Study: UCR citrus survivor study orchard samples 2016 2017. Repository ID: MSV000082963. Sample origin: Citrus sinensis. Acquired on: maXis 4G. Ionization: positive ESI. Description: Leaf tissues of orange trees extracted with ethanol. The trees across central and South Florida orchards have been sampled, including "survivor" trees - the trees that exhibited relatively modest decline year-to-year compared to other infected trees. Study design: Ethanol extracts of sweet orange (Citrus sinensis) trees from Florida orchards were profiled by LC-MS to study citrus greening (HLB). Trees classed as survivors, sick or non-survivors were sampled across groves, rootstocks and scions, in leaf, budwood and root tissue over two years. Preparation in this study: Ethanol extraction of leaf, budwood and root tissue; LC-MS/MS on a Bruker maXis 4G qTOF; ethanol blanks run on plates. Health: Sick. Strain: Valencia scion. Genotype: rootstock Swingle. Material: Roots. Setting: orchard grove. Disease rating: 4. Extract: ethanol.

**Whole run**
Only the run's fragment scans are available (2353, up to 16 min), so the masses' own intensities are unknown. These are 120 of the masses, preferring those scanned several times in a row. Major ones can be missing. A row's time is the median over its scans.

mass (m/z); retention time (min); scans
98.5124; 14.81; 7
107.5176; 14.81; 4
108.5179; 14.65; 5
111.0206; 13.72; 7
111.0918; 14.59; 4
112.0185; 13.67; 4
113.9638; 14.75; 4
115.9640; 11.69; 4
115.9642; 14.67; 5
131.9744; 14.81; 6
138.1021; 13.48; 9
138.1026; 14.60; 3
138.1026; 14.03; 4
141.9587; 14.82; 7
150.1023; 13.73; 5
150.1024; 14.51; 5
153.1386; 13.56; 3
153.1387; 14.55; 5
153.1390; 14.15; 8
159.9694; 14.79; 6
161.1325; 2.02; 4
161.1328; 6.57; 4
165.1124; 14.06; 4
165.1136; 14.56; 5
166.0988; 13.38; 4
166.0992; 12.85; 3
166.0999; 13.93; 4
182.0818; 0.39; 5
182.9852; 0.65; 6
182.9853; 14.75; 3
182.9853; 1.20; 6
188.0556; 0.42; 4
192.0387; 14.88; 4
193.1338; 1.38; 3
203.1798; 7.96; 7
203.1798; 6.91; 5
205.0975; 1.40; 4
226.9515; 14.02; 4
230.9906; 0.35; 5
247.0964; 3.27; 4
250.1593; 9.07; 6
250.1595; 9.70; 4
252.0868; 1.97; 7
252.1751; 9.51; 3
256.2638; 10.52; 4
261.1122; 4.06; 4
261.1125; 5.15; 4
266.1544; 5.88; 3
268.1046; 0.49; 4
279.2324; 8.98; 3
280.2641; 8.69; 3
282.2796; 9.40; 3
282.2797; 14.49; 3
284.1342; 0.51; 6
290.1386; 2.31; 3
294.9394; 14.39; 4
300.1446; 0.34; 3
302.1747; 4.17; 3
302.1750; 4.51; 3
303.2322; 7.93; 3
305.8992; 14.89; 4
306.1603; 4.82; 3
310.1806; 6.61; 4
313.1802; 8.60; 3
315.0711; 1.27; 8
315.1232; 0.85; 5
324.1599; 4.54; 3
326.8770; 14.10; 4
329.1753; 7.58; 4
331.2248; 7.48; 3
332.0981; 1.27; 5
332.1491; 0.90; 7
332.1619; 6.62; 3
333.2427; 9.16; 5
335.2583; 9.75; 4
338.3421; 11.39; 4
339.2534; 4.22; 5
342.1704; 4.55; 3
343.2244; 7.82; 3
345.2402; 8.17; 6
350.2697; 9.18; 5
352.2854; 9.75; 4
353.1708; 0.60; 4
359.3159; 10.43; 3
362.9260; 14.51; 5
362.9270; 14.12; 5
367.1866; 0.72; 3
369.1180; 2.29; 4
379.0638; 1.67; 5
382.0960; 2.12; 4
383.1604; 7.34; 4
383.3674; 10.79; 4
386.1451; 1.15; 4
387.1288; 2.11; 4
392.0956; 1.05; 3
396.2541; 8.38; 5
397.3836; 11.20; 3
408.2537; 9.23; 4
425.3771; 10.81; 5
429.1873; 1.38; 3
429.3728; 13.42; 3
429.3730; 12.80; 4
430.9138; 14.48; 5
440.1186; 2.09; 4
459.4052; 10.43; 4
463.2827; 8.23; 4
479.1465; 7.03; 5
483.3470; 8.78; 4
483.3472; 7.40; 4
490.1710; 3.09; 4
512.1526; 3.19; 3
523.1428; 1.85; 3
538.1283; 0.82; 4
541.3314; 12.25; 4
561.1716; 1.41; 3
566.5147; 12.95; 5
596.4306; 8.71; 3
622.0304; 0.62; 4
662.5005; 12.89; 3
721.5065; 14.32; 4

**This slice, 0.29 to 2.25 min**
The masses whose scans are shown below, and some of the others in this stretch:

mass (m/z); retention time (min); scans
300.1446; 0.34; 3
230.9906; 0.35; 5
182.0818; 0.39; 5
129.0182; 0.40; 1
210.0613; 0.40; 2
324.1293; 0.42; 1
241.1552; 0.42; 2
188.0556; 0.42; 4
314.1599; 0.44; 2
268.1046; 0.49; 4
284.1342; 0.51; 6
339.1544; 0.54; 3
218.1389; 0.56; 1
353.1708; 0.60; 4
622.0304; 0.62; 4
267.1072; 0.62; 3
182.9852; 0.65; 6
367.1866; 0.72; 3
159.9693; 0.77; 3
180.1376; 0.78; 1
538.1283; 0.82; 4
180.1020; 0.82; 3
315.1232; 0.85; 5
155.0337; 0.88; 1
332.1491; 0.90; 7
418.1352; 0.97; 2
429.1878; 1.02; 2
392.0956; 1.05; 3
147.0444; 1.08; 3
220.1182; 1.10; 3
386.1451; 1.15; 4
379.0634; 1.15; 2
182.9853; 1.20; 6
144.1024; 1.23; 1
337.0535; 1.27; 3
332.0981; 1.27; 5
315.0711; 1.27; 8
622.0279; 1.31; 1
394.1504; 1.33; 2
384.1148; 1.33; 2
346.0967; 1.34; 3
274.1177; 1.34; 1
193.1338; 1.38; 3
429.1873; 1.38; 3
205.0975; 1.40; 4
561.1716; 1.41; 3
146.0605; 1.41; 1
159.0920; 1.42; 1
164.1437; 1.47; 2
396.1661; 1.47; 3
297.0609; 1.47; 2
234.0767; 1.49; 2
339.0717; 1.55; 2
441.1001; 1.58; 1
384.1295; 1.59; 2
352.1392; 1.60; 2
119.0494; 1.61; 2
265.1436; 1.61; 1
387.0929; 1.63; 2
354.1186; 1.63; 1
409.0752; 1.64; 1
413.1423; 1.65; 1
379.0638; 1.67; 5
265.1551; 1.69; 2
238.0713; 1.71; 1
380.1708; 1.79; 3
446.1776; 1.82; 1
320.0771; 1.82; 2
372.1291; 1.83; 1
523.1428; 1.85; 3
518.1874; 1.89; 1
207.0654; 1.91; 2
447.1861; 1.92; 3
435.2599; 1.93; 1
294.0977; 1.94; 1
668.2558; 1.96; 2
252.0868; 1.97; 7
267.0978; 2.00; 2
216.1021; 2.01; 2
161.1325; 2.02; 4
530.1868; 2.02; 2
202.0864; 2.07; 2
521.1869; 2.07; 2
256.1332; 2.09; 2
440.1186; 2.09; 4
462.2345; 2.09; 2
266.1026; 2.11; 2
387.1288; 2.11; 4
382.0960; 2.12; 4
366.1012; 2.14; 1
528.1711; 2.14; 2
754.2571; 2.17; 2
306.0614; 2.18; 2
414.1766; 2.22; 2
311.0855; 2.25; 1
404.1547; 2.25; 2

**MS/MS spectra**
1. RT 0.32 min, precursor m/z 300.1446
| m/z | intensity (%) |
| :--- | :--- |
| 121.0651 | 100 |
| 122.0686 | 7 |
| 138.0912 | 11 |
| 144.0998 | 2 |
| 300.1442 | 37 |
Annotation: C14H22NO6+; most likely C14H21NO6 as [M+H]+. No structure assigned. Estimated probability 0.99.
Structure candidates for C14H21NO6 [M+H]+, most likely first: NCCc1ccc(OC2OC(CO)C(O)C(O)C2O)cc1 (in silico), p=0.15; other, p=0.85

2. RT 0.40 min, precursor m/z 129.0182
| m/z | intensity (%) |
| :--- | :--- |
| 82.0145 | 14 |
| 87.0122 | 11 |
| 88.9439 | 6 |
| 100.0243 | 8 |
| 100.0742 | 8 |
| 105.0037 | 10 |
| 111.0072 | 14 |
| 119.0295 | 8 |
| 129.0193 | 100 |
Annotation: Precursor loses H2O to 111.0072. Tentative composition C5H5O4+.

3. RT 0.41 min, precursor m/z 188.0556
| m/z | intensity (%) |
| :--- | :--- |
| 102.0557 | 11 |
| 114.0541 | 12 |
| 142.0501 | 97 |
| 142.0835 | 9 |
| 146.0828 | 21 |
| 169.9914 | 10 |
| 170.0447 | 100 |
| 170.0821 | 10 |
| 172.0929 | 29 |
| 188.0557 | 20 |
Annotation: C7H10NO5+; most likely C7H9NO5 as [M+H]+. No structure assigned. Estimated probability 0.90.

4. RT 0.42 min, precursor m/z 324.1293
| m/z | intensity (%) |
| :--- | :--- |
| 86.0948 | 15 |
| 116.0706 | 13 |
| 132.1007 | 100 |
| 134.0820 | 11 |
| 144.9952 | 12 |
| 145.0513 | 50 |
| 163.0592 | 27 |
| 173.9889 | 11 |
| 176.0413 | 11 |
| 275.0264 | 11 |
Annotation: Tentative composition C12H22NO9+. This ion alone may not settle the call.

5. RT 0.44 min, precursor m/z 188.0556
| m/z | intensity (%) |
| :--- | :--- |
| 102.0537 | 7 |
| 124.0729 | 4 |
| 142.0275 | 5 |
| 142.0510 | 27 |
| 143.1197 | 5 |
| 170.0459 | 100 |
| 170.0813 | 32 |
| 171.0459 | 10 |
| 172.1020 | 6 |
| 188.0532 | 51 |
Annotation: Precursor loses H2O to 170.0459, CH2O2 to 142.0510.

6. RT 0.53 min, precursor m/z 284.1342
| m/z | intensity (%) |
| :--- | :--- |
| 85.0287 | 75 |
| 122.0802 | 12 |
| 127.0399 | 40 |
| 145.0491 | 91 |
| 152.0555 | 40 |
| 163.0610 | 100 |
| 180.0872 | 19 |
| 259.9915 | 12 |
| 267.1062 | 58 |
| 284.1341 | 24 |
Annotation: Ion formula C10H22NO8+; adduct and structure open. Estimated probability 0.99.

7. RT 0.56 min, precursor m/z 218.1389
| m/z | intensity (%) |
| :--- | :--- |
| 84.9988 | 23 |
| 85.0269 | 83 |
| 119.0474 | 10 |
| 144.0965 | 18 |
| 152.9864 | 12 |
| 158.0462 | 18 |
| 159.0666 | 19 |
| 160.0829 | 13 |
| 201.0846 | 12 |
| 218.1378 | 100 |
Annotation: Ion formula C10H20NO4+; adduct and structure open. Some main peaks are unassigned, so the spectrum may be mixed.

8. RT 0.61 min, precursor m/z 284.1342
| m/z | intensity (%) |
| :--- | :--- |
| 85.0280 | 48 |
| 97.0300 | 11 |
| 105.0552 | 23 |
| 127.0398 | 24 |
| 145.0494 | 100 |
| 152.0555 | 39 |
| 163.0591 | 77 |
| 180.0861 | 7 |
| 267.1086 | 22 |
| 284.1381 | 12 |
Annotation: Ion formula C10H22NO8+; adduct and structure open. Estimated probability 0.99.

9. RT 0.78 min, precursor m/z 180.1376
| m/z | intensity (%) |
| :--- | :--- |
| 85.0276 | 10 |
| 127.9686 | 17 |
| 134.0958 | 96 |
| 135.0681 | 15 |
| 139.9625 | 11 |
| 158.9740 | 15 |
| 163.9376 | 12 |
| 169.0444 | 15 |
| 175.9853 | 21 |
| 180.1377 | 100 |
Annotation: Precursor loses C2H6O to 134.0958.

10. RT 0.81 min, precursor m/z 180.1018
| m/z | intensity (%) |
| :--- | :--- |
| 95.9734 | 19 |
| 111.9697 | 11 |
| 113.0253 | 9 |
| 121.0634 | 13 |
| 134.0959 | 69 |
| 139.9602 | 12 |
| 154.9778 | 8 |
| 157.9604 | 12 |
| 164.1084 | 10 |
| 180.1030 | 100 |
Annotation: Precursor loses CH2O2 to 134.0959. C10H14NO2+; most likely C10H13NO2 as [M+H]+. No structure assigned.

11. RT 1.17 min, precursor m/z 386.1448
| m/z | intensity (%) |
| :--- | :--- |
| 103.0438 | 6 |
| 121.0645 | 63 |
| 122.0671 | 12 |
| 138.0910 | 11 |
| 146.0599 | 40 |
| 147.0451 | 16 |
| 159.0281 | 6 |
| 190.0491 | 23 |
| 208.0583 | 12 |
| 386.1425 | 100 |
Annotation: Small ions: 146.0599 C9H8NO+, 121.0645 C8H9O+.

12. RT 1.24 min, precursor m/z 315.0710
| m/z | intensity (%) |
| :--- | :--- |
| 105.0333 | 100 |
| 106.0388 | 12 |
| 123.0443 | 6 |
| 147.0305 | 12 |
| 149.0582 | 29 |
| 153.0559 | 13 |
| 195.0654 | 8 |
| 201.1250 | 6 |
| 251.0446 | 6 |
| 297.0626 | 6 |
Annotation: Ion formula C13H15O9+; adduct and structure open. This ion alone may not settle the call. Estimated probability 0.90.

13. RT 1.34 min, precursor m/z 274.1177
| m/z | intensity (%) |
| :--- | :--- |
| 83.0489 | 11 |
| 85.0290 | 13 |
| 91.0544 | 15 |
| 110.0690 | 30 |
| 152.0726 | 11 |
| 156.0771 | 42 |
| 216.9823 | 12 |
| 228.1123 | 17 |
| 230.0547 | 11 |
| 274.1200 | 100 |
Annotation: Precursor loses CH2O2 to 228.1123. Small ions: 156.0771 C6H10N3O2+, 91.0544 C7H7+, 85.0290 C4H5O2+, 83.0489 C5H7O+. Commonly read as 91.0544 (benzyl or tropylium), though other structures fit.

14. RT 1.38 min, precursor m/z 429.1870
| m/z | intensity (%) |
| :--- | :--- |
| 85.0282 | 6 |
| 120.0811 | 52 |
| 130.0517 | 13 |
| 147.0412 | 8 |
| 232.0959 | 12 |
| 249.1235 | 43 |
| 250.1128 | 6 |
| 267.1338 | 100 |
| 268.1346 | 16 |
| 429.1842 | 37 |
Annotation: Precursor loses C6H10O5 to 267.1338, C6H12O6 to 249.1235. C19H29N2O9+; most likely C19H28N2O9 as [M+H]+. No structure assigned. Estimated probability 0.82.

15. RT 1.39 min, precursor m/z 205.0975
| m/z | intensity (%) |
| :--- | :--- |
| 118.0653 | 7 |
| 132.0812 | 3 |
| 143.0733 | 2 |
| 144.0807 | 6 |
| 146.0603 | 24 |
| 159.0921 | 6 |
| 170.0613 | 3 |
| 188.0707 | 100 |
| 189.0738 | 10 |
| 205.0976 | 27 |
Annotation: C11H12N2O2, seen as [M+H]+. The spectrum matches Tryptophan, NC(Cc1c[nH]c2ccccc12)C(=O)O (MSI level 2). The isomer O=C(O)CNCc1c[nH]c2ccccc12 fits about as well.

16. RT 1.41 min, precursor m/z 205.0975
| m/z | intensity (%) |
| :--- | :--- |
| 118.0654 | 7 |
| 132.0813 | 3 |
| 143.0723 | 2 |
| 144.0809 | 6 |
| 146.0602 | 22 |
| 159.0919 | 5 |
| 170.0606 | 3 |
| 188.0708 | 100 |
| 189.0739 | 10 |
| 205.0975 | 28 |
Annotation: Neutral formula C11H12N2O2 ([M+H]+); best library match Tryptophan, SMILES NC(Cc1c[nH]c2ccccc12)C(=O)O. The isomer O=C(O)CNCc1c[nH]c2ccccc12 fits about as well.

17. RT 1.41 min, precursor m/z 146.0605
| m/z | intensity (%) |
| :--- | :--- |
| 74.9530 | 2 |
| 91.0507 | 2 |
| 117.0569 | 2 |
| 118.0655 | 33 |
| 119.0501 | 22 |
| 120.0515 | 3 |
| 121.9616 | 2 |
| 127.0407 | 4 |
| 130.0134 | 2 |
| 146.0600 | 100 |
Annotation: Precursor loses HCN to 119.0501, CO to 118.0655. Ion formula C9H8NO+; adduct and structure open. A better scan would help confirm this. Estimated probability 0.97.

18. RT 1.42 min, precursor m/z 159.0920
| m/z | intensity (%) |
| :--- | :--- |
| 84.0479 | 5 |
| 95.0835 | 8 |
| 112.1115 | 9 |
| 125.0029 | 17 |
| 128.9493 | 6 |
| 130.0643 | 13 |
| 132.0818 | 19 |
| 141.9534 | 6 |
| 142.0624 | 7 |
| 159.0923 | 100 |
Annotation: Precursor loses HCN to 132.0818. Ion formula C10H11N2+; adduct and structure open. A better scan would help confirm this.

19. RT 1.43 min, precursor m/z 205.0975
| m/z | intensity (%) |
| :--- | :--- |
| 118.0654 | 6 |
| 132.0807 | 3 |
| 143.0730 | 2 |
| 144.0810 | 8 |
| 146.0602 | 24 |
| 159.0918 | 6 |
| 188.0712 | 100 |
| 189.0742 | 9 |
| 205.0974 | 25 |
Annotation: Neutral formula C11H12N2O2 ([M+H]+); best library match Tryptophan, SMILES NC(Cc1c[nH]c2ccccc12)C(=O)O. Ambiguous: O=C(O)CNCc1c[nH]c2ccccc12 fits too.

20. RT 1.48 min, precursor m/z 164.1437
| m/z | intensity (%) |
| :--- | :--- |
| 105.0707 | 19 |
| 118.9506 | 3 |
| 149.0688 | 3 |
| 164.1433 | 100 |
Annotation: Ion formula C11H18N+; adduct and structure open. Estimated probability 0.96.

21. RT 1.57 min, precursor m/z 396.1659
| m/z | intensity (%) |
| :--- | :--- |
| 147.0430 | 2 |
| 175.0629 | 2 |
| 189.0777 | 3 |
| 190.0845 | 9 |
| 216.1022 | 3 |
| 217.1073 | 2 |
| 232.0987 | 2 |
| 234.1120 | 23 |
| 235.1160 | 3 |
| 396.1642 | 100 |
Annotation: Precursor loses C6H10O5 to 234.1120, C6H12O6 to 216.1022. C19H26NO8+; most likely C19H25NO8 as [M+H]+. No structure assigned. Estimated probability 0.84.

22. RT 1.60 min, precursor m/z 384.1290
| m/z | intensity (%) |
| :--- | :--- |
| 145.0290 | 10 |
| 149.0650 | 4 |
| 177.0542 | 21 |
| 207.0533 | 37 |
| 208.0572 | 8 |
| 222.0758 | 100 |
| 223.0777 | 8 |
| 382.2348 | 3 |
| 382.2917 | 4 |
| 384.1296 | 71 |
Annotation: Precursor loses C6H10O5 to 222.0758. C17H22NO9+; most likely C17H21NO9 as [M+H]+. No structure assigned. Estimated probability 0.82.

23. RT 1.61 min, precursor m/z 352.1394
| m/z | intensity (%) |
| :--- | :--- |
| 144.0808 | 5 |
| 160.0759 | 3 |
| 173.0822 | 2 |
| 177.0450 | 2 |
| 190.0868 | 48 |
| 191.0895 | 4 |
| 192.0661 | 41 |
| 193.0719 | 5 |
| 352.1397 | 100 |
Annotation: C17H22NO7+; most likely C17H21NO7 as [M+H]+. No structure assigned. Estimated probability 0.93.
Structure candidates for C17H21NO7 [M+H]+, most likely first: Cn1c(=O)cc(COC2OC(CO)C(O)C(O)C2O)c2ccccc21 (in silico), p=0.09; Cn1c(COC2OC(CO)C(O)C(O)C2O)cc(=O)c2ccccc21 (in silico), p=0.08; other, p=0.83

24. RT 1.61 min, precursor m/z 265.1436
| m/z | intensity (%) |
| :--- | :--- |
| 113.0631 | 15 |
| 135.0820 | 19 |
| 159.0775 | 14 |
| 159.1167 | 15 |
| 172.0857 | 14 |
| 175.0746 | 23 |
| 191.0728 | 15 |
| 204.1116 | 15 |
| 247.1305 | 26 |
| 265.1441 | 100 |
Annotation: C15H21O4+; most likely C15H20O4 as [M+H]+. No structure assigned.

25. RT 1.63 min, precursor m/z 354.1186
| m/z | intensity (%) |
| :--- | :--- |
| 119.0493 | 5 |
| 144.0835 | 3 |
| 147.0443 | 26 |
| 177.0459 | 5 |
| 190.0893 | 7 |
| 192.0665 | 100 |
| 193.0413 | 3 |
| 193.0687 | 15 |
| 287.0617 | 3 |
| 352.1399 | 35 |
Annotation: Precursor loses C6H10O5 to 192.0665. Tentative composition C16H20NO8+. This ion alone may not settle the call. Estimated probability 0.82.

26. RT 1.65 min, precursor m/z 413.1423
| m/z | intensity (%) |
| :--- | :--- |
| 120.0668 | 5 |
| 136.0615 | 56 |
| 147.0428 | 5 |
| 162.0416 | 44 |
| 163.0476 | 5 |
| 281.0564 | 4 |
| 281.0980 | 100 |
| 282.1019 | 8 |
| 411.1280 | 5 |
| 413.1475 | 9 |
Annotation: Likely N6-Threonylcarbamoyladenosine, CC(O)C(NC(=O)Nc1ncnc2c1ncn2C1OC(CO)C(O)C1O)C(=O)O (C15H20N6O8, [M+H]+). Estimated probability 0.73.
Structure candidates for C15H20N6O8 [M+H]+, most likely first: N6-Threonylcarbamoyladenosine, CC(O)C(NC(=O)Nc1ncnc2c1ncn2C1OC(CO)C(O)C1O)C(=O)O, p=0.73; other, p=0.27

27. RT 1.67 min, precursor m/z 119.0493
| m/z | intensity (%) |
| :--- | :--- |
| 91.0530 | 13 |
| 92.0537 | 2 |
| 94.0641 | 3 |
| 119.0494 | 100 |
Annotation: C8H7O+; most likely C8H6O as [M+H]+. No structure assigned.

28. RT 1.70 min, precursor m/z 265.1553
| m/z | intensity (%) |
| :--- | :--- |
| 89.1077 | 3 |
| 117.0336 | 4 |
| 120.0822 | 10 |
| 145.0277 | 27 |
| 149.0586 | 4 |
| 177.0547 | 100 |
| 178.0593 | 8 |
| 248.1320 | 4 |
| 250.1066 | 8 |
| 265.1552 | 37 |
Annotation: Neutral formula C14H20N2O3 ([M+H]+); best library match Feruloylputrescine, SMILES COc1cc(C=CC(=O)NCCCCN)ccc1O.

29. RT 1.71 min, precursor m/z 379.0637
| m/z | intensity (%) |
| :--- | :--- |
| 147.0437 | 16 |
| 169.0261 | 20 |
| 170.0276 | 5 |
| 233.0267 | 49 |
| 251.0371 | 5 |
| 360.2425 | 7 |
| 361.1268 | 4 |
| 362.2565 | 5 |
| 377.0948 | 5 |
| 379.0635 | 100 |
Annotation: [M+Na]+ of C15H16O10; a weak lead is Coumaroyl + C6H9O8, O=C(C=Cc1ccc(O)cc1)OC(C(=O)O)C(O)C(O)C(O)C(=O)O or something close to it. Estimated probability 0.58.
Structure candidates for C15H16O10 [M+Na]+, most likely first: Coumaroyl + C6H9O8, O=C(C=Cc1ccc(O)cc1)OC(C(=O)O)C(O)C(O)C(O)C(=O)O, p=0.20; other, p=0.80

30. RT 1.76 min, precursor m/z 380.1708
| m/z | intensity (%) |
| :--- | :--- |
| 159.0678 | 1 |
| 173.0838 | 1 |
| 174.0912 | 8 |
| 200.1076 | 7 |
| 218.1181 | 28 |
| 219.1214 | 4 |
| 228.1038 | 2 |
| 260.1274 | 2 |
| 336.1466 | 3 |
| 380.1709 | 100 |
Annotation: C19H26NO7+; most likely C19H25NO7 as [M+H]+. No structure assigned. Estimated probability 0.97.

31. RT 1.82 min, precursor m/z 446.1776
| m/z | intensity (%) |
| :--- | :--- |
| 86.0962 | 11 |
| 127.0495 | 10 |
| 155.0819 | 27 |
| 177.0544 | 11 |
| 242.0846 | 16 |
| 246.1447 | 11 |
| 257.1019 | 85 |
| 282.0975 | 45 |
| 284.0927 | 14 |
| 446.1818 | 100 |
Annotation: Small ions: 155.0819 C7H11N2O2+, 86.0962 C5H12N+. Formula candidates: C18H28N3O10+ 0.33.

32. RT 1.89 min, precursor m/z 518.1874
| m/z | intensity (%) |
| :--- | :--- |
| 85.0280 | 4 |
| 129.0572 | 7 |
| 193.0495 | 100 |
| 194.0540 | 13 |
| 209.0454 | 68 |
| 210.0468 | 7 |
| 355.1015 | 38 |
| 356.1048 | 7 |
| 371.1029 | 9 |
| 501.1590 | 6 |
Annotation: C22H32NO13+; most likely C22H28O13 as [M+NH4]+. No structure assigned. Estimated probability 0.89.

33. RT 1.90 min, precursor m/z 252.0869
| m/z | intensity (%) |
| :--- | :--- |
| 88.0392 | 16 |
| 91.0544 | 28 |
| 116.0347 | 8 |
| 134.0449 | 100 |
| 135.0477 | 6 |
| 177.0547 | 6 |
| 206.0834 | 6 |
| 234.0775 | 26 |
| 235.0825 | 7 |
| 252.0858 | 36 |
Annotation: C12H13NO5, [M+H]+: Phenylacetylaspartic acid or an isomer (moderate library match). O=C(O)CC(NC(=O)Cc1ccccc1)C(=O)O

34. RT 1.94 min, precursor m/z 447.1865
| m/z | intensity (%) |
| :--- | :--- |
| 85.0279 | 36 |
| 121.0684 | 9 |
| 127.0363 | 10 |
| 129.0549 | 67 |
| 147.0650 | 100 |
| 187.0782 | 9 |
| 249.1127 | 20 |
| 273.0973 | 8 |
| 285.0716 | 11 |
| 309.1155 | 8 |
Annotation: C20H31O11+; most likely C20H30O11 as [M+H]+. No structure assigned. Estimated probability 0.95.

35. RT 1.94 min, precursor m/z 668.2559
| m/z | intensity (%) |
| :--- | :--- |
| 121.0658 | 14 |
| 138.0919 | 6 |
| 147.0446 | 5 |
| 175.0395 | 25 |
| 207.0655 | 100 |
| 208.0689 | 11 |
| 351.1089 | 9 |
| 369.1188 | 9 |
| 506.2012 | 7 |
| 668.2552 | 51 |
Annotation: Ion formula C31H42NO15+; adduct and structure open. Estimated probability 1.00.

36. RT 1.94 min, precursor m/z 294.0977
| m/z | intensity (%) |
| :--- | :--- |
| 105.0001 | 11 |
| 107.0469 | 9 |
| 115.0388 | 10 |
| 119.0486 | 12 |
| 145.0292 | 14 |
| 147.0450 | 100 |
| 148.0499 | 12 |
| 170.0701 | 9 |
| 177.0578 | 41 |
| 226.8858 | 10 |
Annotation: C14H16NO6+; most likely C14H15NO6 as [M+H]+. No structure assigned. Estimated probability 0.80.

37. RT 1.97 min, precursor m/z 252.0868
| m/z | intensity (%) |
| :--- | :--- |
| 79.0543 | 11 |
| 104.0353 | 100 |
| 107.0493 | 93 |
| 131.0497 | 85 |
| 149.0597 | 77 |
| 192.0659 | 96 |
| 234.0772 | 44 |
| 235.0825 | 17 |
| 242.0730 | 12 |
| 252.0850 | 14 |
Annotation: C12H14NO5+; most likely C12H13NO5 as [M+H]+. No structure assigned. Estimated probability 0.95.
Structure candidates for C12H13NO5 [M+H]+, most likely first: O=C(O)CC(=O)NC(CC(=O)O)c1ccccc1 (in silico), p=0.21; other, p=0.79

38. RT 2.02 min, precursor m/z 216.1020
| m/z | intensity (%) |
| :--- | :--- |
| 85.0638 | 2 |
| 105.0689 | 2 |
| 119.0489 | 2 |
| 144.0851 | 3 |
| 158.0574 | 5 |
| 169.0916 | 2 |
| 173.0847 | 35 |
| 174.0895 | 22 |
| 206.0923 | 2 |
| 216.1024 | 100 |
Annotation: Tentative composition C13H14NO2+. A better scan would help confirm this.

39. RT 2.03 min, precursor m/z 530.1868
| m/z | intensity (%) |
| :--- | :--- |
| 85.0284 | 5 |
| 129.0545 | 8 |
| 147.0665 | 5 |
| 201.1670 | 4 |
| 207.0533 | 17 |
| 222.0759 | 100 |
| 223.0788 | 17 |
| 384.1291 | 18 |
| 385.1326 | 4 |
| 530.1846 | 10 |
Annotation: Precursor loses C6H10O4 to 384.1291. C23H32NO13+; most likely C23H31NO13 as [M+H]+. No structure assigned. Estimated probability 0.74.

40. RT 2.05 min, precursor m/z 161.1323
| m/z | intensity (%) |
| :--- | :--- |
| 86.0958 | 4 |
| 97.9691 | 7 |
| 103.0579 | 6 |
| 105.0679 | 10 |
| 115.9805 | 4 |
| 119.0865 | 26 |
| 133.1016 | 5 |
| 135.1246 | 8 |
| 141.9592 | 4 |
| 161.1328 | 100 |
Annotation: Precursor loses C2H4 to 133.1016, C3H6 to 119.0865. Small ions: 133.1016 C10H13+.

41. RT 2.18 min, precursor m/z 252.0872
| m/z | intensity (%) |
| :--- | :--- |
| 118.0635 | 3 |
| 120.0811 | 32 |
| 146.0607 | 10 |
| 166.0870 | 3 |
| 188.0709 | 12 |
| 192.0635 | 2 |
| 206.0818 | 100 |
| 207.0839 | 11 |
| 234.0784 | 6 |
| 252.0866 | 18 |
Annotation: Precursor loses CH2O2 to 206.0818, CH2O2 + H2O to 188.0709. Likely n-carboxyacetyl-d-phenylalanine, O=C(O)CC(=O)NC(Cc1ccccc1)C(=O)O (C12H13NO5, [M+H]+). Estimated probability 0.74.
Structure candidates for C12H13NO5 [M+H]+, most likely first: n-carboxyacetyl-d-phenylalanine, O=C(O)CC(=O)NC(Cc1ccccc1)C(=O)O, p=0.74; other, p=0.26

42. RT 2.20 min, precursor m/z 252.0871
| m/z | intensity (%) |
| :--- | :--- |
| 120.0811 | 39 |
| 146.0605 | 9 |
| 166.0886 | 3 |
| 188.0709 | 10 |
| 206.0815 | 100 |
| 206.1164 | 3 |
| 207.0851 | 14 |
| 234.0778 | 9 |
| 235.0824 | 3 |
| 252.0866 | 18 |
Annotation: Precursor loses CH2O2 to 206.0815, CH2O2 + H2O to 188.0709. Likely n-carboxyacetyl-d-phenylalanine, O=C(O)CC(=O)NC(Cc1ccccc1)C(=O)O (C12H13NO5, [M+H]+). Estimated probability 0.73.
Structure candidates for C12H13NO5 [M+H]+, most likely first: n-carboxyacetyl-d-phenylalanine, O=C(O)CC(=O)NC(Cc1ccccc1)C(=O)O, p=0.73; other, p=0.27

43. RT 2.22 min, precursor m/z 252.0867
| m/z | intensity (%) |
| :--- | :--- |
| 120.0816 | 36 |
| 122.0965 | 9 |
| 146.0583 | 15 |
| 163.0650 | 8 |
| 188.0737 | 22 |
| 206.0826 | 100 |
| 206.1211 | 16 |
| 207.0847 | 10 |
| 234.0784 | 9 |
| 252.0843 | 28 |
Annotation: Ion formula C12H14NO5+; adduct and structure open. A better scan would help confirm this.

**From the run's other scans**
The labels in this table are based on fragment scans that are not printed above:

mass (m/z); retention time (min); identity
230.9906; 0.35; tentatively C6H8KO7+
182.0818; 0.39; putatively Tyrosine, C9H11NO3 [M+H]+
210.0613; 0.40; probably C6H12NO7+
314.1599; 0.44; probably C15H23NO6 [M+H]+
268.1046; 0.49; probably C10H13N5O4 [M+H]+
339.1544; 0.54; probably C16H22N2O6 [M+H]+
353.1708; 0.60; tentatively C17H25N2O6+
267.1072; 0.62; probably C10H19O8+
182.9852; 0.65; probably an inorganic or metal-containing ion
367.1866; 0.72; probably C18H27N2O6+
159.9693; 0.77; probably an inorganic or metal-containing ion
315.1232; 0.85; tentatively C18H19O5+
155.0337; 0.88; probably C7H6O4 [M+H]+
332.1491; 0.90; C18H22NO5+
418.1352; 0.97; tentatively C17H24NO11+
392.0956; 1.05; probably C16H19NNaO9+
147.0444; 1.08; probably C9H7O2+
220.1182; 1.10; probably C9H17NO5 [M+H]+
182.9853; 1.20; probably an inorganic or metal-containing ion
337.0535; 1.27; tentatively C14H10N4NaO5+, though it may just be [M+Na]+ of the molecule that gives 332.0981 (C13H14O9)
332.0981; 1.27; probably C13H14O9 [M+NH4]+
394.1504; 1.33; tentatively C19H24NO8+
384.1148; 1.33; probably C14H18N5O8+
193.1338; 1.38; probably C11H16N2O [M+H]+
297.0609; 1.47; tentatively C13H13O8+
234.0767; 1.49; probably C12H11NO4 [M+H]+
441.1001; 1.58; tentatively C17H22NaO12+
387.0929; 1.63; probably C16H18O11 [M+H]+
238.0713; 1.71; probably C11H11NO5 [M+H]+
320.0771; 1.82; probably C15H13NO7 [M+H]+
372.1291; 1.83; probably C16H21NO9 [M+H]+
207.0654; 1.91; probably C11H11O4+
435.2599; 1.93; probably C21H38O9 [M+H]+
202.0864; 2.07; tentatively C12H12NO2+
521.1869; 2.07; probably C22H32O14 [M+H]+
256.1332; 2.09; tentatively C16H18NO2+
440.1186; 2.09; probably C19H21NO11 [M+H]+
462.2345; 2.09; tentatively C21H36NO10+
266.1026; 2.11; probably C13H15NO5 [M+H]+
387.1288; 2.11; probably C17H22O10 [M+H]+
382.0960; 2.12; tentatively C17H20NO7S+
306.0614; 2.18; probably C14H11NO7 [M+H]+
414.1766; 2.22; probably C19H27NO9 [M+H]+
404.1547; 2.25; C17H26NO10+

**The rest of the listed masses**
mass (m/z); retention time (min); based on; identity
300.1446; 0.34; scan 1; probably C14H21NO6 [M+H]+
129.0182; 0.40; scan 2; tentatively C5H5O4+
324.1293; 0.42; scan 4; tentatively C12H22NO9+
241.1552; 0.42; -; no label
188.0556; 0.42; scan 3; probably C7H9NO5 [M+H]+
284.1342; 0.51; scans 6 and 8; C10H22NO8+
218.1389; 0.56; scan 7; probably C10H20NO4+ (the spectrum may be mixed)
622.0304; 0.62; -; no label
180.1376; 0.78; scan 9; no label
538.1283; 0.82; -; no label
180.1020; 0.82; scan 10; probably C10H13NO2 [M+H]+
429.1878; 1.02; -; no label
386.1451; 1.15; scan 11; no label
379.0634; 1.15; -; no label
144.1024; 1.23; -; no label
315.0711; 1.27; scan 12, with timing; probably [M+H]+ of the molecule that gives 332.0981 (C13H14O9)
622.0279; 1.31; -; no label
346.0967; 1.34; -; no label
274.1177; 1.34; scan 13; no label
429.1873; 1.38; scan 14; probably C19H28N2O9 [M+H]+
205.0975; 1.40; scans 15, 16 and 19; putatively Tryptophan or an isomer, C11H12N2O2 [M+H]+
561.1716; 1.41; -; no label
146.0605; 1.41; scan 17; probably C9H8NO+
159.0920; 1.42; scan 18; probably C10H11N2+
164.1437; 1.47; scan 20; C11H18N+
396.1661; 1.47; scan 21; probably C19H25NO8 [M+H]+
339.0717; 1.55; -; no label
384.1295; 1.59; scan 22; probably C17H21NO9 [M+H]+
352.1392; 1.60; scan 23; probably C17H21NO7 [M+H]+
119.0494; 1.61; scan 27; probably C8H6O [M+H]+
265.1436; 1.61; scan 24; probably C15H20O4 [M+H]+
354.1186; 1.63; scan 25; tentatively C16H20NO8+
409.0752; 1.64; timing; probably [M+Na]+ of the molecule that gives 387.0929 (C16H18O11)
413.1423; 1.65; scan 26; likely N6-Threonylcarbamoyladenosine, C15H20N6O8 [M+H]+
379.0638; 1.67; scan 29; tentatively Coumaroyl + C6H9O8 or an isomer, C15H16O10 [M+Na]+
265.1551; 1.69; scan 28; putatively Feruloylputrescine, C14H20N2O3 [M+H]+
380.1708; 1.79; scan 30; probably C19H25NO7 [M+H]+
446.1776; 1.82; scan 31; no label
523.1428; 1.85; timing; probably [M+Na]+ of the molecule that gives 518.1874 (C22H28O13)
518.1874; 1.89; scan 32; probably C22H28O13 [M+NH4]+
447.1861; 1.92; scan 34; probably C20H30O11 [M+H]+
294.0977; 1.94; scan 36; probably C14H15NO6 [M+H]+
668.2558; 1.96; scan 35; C31H42NO15+
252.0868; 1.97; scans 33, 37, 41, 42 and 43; likely n-carboxyacetyl-d-phenylalanine, C12H13NO5 [M+H]+
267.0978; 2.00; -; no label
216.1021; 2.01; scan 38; tentatively C13H14NO2+
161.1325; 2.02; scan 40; no label
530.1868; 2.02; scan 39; probably C23H31NO13 [M+H]+
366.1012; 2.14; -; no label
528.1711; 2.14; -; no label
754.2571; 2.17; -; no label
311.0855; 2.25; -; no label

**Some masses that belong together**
- At 1.27 min, 2 masses probably come from one molecule, C13H14O9: 332.0981 [M+NH4]+ and 315.0711 [M+H]+.
- At 1.63 min, 2 masses probably come from one molecule, C16H18O11: 387.0929 [M+H]+ and 409.0752 [M+Na]+.
- At 1.89 min, 2 masses probably come from one molecule, C22H28O13: 518.1874 [M+NH4]+ and 523.1428 [M+Na]+.